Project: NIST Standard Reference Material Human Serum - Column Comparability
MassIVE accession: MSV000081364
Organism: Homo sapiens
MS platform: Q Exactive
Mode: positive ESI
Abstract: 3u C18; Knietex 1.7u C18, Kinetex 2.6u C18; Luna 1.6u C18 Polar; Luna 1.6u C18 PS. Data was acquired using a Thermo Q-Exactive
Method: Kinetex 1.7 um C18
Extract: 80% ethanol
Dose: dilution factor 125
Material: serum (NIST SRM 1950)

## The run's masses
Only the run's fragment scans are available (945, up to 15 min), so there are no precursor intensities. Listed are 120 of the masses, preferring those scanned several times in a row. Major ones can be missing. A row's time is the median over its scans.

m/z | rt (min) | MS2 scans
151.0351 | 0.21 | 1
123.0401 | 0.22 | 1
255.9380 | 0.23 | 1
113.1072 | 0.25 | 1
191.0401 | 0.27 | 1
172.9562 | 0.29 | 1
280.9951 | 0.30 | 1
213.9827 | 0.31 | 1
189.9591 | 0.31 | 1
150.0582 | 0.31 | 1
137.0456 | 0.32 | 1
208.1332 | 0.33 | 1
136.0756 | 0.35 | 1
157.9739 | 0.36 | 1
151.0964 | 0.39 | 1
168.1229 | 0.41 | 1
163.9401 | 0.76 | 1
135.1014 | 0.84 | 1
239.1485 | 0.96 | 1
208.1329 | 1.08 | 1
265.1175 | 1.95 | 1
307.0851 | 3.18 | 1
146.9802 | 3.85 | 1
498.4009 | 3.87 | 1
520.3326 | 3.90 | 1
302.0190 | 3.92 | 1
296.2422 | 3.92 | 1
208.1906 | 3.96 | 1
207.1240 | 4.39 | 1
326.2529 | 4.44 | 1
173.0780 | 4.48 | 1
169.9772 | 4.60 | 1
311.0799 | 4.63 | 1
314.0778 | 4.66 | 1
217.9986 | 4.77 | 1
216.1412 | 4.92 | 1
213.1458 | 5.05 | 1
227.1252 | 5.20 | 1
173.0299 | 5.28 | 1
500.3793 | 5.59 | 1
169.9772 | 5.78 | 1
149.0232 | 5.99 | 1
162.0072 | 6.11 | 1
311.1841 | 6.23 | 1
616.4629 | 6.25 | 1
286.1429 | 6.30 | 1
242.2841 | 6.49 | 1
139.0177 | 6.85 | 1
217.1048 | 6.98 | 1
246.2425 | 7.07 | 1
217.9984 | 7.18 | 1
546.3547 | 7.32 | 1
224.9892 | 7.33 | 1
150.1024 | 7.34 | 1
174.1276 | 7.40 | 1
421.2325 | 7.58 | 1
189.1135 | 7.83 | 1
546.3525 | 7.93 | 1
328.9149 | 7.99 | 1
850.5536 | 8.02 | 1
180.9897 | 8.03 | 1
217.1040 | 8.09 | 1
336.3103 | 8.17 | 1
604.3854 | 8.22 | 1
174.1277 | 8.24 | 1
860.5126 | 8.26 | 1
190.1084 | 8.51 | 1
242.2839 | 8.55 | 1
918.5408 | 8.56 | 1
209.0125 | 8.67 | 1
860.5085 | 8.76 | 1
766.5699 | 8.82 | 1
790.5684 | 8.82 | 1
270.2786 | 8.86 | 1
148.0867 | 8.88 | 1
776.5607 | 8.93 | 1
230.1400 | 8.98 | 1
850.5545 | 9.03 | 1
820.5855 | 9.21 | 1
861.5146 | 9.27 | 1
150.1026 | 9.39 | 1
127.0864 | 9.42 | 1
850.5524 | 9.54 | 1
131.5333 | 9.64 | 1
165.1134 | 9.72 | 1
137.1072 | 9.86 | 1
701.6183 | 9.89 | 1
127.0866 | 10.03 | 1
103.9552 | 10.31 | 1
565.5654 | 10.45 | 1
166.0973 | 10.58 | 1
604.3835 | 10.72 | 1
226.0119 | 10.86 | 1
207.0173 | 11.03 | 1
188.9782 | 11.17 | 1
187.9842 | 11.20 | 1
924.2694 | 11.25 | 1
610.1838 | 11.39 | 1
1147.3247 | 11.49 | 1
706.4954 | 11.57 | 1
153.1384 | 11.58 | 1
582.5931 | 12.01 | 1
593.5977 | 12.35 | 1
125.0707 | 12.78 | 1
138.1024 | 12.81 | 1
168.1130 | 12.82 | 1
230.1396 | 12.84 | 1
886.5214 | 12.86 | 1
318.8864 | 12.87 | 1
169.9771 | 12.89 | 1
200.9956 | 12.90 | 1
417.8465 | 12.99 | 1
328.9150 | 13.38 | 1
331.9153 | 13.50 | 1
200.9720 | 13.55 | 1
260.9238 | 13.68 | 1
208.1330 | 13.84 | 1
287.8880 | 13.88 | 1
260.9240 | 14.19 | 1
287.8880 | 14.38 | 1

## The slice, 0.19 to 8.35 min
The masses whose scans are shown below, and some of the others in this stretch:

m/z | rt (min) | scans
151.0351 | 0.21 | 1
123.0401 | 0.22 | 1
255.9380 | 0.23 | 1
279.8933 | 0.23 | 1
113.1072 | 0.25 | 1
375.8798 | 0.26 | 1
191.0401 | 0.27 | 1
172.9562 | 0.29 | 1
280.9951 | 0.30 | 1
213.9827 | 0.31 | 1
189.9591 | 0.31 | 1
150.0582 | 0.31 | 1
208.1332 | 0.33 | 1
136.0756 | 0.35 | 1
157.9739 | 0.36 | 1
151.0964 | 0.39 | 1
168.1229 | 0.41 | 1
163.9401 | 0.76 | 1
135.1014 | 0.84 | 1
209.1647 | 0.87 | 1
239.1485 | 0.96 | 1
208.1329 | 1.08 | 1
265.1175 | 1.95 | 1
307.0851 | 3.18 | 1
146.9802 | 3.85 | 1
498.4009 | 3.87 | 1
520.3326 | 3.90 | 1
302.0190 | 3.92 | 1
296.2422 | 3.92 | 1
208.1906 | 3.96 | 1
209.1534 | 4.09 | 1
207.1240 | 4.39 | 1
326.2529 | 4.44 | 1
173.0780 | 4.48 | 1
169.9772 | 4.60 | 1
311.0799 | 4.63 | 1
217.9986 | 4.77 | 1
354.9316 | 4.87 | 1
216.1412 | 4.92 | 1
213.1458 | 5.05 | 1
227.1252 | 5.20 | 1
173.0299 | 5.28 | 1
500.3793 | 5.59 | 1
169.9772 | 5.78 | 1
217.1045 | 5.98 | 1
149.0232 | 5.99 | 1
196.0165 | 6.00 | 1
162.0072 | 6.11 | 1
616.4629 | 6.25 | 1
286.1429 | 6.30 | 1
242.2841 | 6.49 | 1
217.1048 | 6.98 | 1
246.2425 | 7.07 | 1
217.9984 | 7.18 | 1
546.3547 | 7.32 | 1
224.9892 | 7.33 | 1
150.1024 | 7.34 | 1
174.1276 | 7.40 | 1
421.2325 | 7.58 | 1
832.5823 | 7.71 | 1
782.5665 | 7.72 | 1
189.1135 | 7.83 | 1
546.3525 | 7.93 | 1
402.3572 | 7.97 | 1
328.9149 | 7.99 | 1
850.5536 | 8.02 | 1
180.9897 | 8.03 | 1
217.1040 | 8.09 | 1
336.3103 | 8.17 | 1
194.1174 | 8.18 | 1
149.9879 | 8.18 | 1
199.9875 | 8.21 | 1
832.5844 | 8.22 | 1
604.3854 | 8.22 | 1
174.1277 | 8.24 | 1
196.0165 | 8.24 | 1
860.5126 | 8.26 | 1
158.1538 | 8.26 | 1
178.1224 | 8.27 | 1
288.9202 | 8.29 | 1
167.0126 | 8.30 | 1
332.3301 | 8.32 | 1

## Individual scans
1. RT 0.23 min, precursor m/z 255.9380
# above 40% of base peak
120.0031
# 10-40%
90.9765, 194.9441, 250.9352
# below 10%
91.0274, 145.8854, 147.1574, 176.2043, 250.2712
Reads as inorganic or metal-containing ion. Confidence 0.80.

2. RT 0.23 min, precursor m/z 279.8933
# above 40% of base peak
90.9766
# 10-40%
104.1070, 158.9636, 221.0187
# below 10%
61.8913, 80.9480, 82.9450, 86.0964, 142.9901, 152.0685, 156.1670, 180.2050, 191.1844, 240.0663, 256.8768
No annotation.

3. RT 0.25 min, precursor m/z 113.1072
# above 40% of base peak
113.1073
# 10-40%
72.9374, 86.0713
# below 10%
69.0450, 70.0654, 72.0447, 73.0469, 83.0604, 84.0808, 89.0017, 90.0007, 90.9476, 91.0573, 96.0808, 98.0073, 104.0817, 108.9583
C6H13N2+; most likely C6H12N2 as [M+H]+. No structure assigned.

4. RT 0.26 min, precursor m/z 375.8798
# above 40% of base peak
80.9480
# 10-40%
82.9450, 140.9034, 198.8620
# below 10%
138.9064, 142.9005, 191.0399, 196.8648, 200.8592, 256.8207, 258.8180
Reads as inorganic or metal-containing ion. Confidence 0.65.

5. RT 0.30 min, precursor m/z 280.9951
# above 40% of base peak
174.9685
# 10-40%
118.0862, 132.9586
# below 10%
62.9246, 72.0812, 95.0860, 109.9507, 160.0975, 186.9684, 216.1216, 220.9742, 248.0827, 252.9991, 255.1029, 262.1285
No confident match or formula.

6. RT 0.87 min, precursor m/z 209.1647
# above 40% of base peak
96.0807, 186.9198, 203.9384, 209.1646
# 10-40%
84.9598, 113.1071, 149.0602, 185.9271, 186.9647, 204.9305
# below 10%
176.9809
Ion formula probably C12H21N2O+. This scan alone may not settle the call.

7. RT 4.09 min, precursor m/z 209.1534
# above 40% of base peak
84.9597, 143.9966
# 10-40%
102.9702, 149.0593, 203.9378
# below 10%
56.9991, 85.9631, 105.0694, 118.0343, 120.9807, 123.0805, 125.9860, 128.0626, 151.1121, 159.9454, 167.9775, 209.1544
Ion formula C13H21O2+; adduct and structure open. Another ion of the same compound would help confirm this. Some main peaks are unassigned, so the spectrum may be mixed.

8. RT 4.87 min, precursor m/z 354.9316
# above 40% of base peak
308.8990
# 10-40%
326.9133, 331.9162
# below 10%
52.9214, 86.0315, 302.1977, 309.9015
Reads as inorganic or metal-containing ion. Confidence 0.80.

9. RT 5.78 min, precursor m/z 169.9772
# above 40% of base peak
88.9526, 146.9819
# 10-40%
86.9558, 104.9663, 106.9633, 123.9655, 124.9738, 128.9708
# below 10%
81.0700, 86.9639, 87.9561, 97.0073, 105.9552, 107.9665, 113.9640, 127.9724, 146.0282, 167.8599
Reads as inorganic or metal-containing ion. Confidence 0.80.

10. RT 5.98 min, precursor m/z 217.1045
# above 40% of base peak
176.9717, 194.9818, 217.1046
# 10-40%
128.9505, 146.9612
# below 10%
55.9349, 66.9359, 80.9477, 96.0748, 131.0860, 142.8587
Reads as inorganic or metal-containing ion. Confidence 0.80.

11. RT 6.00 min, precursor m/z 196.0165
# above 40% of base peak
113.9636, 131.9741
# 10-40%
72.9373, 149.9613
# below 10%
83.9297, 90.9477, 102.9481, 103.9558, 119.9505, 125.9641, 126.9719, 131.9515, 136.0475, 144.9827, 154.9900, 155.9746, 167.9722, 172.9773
Reads as inorganic or metal-containing ion. Confidence 0.80.

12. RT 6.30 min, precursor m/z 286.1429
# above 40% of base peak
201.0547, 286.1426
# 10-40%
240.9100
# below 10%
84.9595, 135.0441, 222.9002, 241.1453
Ion formula probably C17H20NO3+. Confidence 0.82. Class: Benzodioxoles.
Fragment ions: m/z 286.1426 C17H20NO3+ (precursor); m/z 201.0547 C12H9O3+ loss of C5H11N; m/z 135.0441 C8H7O2+ loss of C9H13NO

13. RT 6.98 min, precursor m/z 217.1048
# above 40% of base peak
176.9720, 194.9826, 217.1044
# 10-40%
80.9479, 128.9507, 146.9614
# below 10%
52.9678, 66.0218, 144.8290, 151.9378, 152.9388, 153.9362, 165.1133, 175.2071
Reads as inorganic or metal-containing ion. Confidence 0.80.

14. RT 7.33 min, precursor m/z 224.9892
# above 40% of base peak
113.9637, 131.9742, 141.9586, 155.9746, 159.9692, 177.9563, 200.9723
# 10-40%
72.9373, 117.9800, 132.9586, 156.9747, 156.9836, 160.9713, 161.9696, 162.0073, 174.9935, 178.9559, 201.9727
Reads as inorganic or metal-containing ion. Confidence 0.80.

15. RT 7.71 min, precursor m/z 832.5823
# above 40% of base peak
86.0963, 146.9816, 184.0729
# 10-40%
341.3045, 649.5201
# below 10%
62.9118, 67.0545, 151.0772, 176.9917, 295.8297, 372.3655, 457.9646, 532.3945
Ion formula C46H84NNaO8P+; adduct and structure open. Confidence 0.95. Class: Glycerophospholipids. This scan alone may not settle the call.
Fragment ions: m/z 649.5201 C43H69O4+; m/z 341.3045 C21H41O3+; m/z 176.9917 C3H7NaO5P+; m/z 146.9816 C2H5NaO4P+; m/z 86.0963 C5H12N+; m/z 67.0545 C5H7+

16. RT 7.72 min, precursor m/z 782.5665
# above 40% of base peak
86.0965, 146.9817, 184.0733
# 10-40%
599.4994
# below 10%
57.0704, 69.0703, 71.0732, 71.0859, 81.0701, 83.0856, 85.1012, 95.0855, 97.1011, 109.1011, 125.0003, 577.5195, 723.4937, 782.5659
C42H82NNaO8P+; most likely C42H82NO8P as [M+Na]+. No structure assigned. Confidence 0.74. Class: Glycerophospholipids.
Fragment ions: m/z 782.5659 C42H82NNaO8P+ (precursor); m/z 723.4937 C39H73NaO8P+ loss of C3H9N; m/z 599.4994 C37H68NaO4+ loss of C5H14NO4P; m/z 577.5195 C37H69O4+; m/z 146.9817 C2H5NaO4P+; m/z 95.0855 C7H11+; m/z 86.0965 C5H12N+; m/z 81.0701 C6H9+; m/z 57.0704 C4H9+

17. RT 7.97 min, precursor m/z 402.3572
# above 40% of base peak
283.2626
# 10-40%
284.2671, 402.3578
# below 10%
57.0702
Tentatively 2-hexadecanoyloxyethyl-bis(2-hydroxyethyl)-methylazanium, CCCCCCCCCCCCCCCC(=O)OCC[N+](C)(CCO)CCO or a related isomer (C23H48NO4, [M]+). Confidence 0.70.
Fragment ions: m/z 402.3578 C23H48NO4+ (precursor); m/z 283.2626 C18H35O2+ loss of C5H13NO2

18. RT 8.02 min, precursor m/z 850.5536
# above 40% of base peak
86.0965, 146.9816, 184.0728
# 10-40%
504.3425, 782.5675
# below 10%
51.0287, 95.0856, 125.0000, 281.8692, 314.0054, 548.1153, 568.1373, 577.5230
No confident match or formula.

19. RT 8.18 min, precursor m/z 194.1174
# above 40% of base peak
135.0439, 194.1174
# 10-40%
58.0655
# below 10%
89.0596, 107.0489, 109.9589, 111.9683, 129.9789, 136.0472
C11H16NO2+; most likely C11H16NO2 as [M]+. No structure assigned. Confidence 0.88.
Structure candidates for C11H16NO2 [M]+, most likely first: (4-carboxyphenyl)methyl-trimethylazanium, C[N+](C)(C)Cc1ccc(C(=O)O)cc1 (56%); (3-carboxyphenyl)methyl-trimethylazanium, C[N+](C)(C)Cc1cccc(C(=O)O)c1 (6%); something else (38%)
Fragment ions: m/z 194.1174 C11H16NO2+ (precursor); m/z 135.0439 C8H7O2+ loss of C3H9N; m/z 107.0489 C7H7O+ loss of C4H9NO; m/z 58.0655 C3H8N+ loss of C8H8O2

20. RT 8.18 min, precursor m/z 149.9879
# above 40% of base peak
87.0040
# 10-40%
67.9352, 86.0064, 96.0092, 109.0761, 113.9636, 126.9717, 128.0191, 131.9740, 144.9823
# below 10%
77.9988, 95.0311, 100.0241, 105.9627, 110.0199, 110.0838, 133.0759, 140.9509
No confident match or formula.

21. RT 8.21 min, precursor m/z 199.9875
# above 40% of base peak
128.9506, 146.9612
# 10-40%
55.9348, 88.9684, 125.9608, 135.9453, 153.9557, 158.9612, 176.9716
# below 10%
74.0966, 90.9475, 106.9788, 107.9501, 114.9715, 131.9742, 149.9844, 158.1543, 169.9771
Reads as inorganic or metal-containing ion. Confidence 0.80.

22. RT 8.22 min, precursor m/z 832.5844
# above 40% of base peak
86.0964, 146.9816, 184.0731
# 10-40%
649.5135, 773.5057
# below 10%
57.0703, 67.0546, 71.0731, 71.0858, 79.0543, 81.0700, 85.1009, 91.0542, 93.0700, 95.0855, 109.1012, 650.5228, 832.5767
C46H84NNaO8P+; most likely C46H84NO8P as [M+Na]+. No structure assigned. Confidence 0.84. Class: Glycerophospholipids.
Fragment ions: m/z 832.5767 C46H84NNaO8P+ (precursor); m/z 650.5228 C37H74NNaO4P+ loss of C9H10O4; m/z 146.9816 C2H5NaO4P+; m/z 95.0855 C7H11+; m/z 86.0964 C5H12N+; m/z 81.0700 C6H9+; m/z 71.0858 C5H11+

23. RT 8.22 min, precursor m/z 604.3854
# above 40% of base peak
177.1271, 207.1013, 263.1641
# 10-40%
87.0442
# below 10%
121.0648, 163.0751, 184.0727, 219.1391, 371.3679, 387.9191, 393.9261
Likely Cc1cc(CCC(=O)OCCOCCOCCOC(=O)CCc2cc(C)c(O)c(C(C)(C)C)c2)cc(C(C)(C)C)c1O (C34H50O8, [M+NH4]+). Confidence 0.84. Class: Benzene and substituted derivatives.
Structure candidates for C34H50O8 [M+NH4]+, most likely first: Cc1cc(CCC(=O)OCCOCCOCCOC(=O)CCc2cc(C)c(O)c(C(C)(C)C)c2)cc(C(C)(C)C)c1O (84%); something else (16%)
Fragment ions: m/z 371.3679 C27H47+; m/z 263.1641 C16H23O3+ (*CCOC(=O)CCc1cc(C)c(O)c(C(C)(C)C)c1); m/z 207.1013 C12H15O3+; m/z 177.1271 C12H17O+ (*Cc1cc(C)c(O)c(C(C)(C)C)c1); m/z 163.0751 C10H11O2+; m/z 121.0648 C8H9O+; m/z 87.0442 C4H7O2+

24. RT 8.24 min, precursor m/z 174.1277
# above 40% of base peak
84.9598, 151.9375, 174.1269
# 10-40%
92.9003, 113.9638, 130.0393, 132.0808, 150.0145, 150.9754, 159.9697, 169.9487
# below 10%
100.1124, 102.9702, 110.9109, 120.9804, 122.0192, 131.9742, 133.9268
Ion formula probably C12H16N+. May be an in-source fragment. Some main peaks are unassigned, so the spectrum may be mixed.

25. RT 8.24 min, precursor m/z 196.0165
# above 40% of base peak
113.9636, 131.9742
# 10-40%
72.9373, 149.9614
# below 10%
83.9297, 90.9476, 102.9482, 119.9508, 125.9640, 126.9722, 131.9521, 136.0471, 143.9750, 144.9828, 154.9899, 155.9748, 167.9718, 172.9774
Reads as inorganic or metal-containing ion. Confidence 0.80.

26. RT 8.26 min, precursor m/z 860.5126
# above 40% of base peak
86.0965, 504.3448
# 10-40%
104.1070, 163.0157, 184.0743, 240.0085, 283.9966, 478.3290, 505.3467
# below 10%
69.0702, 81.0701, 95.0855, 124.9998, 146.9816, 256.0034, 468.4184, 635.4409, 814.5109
No annotation.

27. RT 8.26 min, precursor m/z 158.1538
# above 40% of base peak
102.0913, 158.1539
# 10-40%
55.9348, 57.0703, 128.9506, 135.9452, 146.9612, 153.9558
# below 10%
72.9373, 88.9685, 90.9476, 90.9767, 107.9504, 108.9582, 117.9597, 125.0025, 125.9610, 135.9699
C9H20NO+; most likely C9H19NO as [M+H]+. No structure assigned.

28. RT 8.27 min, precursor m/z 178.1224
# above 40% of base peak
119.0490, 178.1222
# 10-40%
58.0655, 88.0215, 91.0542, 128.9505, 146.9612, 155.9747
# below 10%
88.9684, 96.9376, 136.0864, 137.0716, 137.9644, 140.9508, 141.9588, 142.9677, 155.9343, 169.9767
Ion formula C11H16NO+; adduct and structure open.

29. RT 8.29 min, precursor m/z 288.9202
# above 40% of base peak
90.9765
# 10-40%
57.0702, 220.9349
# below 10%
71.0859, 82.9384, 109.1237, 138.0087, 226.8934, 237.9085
Reads as inorganic or metal-containing ion. This scan alone may not settle the call. Confidence 0.77.

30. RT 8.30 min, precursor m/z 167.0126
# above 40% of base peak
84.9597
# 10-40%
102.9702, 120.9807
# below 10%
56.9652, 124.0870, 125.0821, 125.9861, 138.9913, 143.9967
Reads as inorganic or metal-containing ion. Confidence 0.80.

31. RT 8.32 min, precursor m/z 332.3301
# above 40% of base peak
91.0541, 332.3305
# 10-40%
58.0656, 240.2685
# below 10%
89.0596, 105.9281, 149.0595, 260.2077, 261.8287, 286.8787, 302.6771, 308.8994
[M]+ of C23H42N; probably Benzyl-dimethyl-tetradecylammonium, CCCCCCCCCCCCCC[N+](C)(C)Cc1ccccc1 or a near isomer. Confidence 0.81. Class: Benzene and substituted derivatives. This scan alone may not settle the call.
Fragment ions: m/z 332.3305 C23H42N+ (precursor); m/z 240.2685 C16H34N+ loss of C7H8; m/z 91.0541 C7H7+; m/z 58.0656 C3H8N+

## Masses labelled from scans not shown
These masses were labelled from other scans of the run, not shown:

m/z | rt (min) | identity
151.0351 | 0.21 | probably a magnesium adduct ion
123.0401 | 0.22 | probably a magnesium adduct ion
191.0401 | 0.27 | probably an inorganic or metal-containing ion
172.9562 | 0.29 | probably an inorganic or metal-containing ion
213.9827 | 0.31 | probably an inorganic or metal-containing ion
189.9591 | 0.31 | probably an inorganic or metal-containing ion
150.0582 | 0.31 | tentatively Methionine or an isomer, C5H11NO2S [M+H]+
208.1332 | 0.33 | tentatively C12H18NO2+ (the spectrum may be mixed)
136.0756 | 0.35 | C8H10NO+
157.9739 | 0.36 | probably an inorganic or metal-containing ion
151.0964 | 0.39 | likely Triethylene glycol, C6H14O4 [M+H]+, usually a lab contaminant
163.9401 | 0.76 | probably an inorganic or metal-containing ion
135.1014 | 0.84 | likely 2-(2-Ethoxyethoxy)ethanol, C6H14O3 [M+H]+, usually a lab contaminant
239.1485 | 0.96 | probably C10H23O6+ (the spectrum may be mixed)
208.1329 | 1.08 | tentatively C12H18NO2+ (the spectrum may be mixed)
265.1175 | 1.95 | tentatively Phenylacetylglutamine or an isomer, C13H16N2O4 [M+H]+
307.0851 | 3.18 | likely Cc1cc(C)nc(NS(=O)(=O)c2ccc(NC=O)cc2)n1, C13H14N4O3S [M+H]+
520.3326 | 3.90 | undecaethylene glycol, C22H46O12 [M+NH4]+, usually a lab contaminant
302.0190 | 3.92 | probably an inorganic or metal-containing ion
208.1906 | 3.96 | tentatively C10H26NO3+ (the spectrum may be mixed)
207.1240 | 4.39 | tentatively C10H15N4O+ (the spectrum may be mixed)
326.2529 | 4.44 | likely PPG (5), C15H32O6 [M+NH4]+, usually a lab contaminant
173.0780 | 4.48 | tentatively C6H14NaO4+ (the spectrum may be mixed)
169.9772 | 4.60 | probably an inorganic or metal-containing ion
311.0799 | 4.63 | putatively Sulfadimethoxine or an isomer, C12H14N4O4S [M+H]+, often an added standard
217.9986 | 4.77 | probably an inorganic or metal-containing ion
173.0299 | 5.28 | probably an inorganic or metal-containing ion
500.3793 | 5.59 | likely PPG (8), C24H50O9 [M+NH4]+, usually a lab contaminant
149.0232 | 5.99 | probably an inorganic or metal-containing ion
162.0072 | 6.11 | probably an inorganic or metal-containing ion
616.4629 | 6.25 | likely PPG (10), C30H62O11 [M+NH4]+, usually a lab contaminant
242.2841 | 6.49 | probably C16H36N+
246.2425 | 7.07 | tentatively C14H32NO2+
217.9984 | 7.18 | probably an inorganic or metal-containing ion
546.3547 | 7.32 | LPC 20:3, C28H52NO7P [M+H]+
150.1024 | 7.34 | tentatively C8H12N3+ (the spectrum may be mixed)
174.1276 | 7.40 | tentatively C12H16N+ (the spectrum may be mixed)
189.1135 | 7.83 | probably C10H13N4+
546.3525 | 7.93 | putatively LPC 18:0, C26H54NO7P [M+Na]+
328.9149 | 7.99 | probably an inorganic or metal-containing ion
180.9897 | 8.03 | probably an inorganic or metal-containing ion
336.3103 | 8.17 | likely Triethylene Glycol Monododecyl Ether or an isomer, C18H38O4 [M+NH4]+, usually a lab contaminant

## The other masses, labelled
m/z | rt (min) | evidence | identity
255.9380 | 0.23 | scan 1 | probably an inorganic or metal-containing ion
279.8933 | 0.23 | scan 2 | unknown
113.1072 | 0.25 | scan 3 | probably C6H12N2 [M+H]+
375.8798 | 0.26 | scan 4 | probably an inorganic or metal-containing ion
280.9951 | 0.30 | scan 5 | unknown
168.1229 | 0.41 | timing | probably [M+NH4]+ of the molecule that gives 151.0964 (likely Triethylene glycol), usually a lab contaminant
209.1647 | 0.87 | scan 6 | tentatively C12H21N2O+
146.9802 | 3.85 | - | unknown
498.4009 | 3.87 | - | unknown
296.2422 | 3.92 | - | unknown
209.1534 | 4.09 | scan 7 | probably C13H21O2+ (the spectrum may be mixed)
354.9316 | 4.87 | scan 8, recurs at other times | probably an inorganic or metal-containing ion (perhaps background, or a peak's tail)
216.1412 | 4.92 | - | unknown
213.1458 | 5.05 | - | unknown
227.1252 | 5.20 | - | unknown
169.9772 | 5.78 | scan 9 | probably an inorganic or metal-containing ion
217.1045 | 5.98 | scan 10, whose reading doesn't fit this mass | unknown
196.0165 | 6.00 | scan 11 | probably an inorganic or metal-containing ion
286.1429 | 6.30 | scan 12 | tentatively C17H20NO3+
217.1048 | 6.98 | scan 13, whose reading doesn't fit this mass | unknown
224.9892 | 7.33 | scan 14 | probably an inorganic or metal-containing ion
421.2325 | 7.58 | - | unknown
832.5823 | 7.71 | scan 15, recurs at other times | probably C46H84NNaO8P+ (perhaps background, or a peak's tail)
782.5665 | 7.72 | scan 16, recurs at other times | probably C42H82NO8P [M+Na]+ (perhaps background, or a peak's tail)
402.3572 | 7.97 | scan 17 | tentatively 2-hexadecanoyloxyethyl-bis(2-hydroxyethyl)-methylazanium or an isomer, C23H48NO4 [M]+, usually a lab contaminant
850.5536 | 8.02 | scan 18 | unknown
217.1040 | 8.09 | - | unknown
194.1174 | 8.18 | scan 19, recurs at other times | probably C11H16NO2 [M]+ (perhaps background, or a peak's tail)
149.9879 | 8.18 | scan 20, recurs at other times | unknown (perhaps background, or a peak's tail)
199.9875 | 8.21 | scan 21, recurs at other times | probably an inorganic or metal-containing ion (perhaps background, or a peak's tail)
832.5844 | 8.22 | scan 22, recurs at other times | probably C46H84NO8P [M+Na]+ (perhaps background, or a peak's tail)
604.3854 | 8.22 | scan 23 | likely Cc1cc(CCC(=O)OCCOCCOCCOC(=O)CCc2cc(C)c(O)c(C(C)(C)C)c2)cc(C(C)(C)C)c1O, C34H50O8 [M+NH4]+, usually a lab contaminant
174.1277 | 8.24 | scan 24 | tentatively C12H16N+ (the spectrum may be mixed)
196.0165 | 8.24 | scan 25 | probably an inorganic or metal-containing ion
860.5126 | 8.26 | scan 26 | unknown
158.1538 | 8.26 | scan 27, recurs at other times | probably C9H19NO [M+H]+ (perhaps background, or a peak's tail)
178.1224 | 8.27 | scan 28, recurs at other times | probably C11H16NO+ (perhaps background, or a peak's tail)
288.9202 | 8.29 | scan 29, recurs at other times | probably an inorganic or metal-containing ion (perhaps background, or a peak's tail)
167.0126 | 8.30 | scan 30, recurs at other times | probably an inorganic or metal-containing ion (perhaps background, or a peak's tail)
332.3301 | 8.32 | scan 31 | likely Benzyl-dimethyl-tetradecylammonium or an isomer, C23H42N [M]+, usually a lab contaminant

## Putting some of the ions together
- At 0.39 min, 2 masses probably come from one molecule, likely Triethylene glycol (C6H14O4), usually a lab contaminant: 151.0964 [M+H]+ and 168.1229 [M+NH4]+.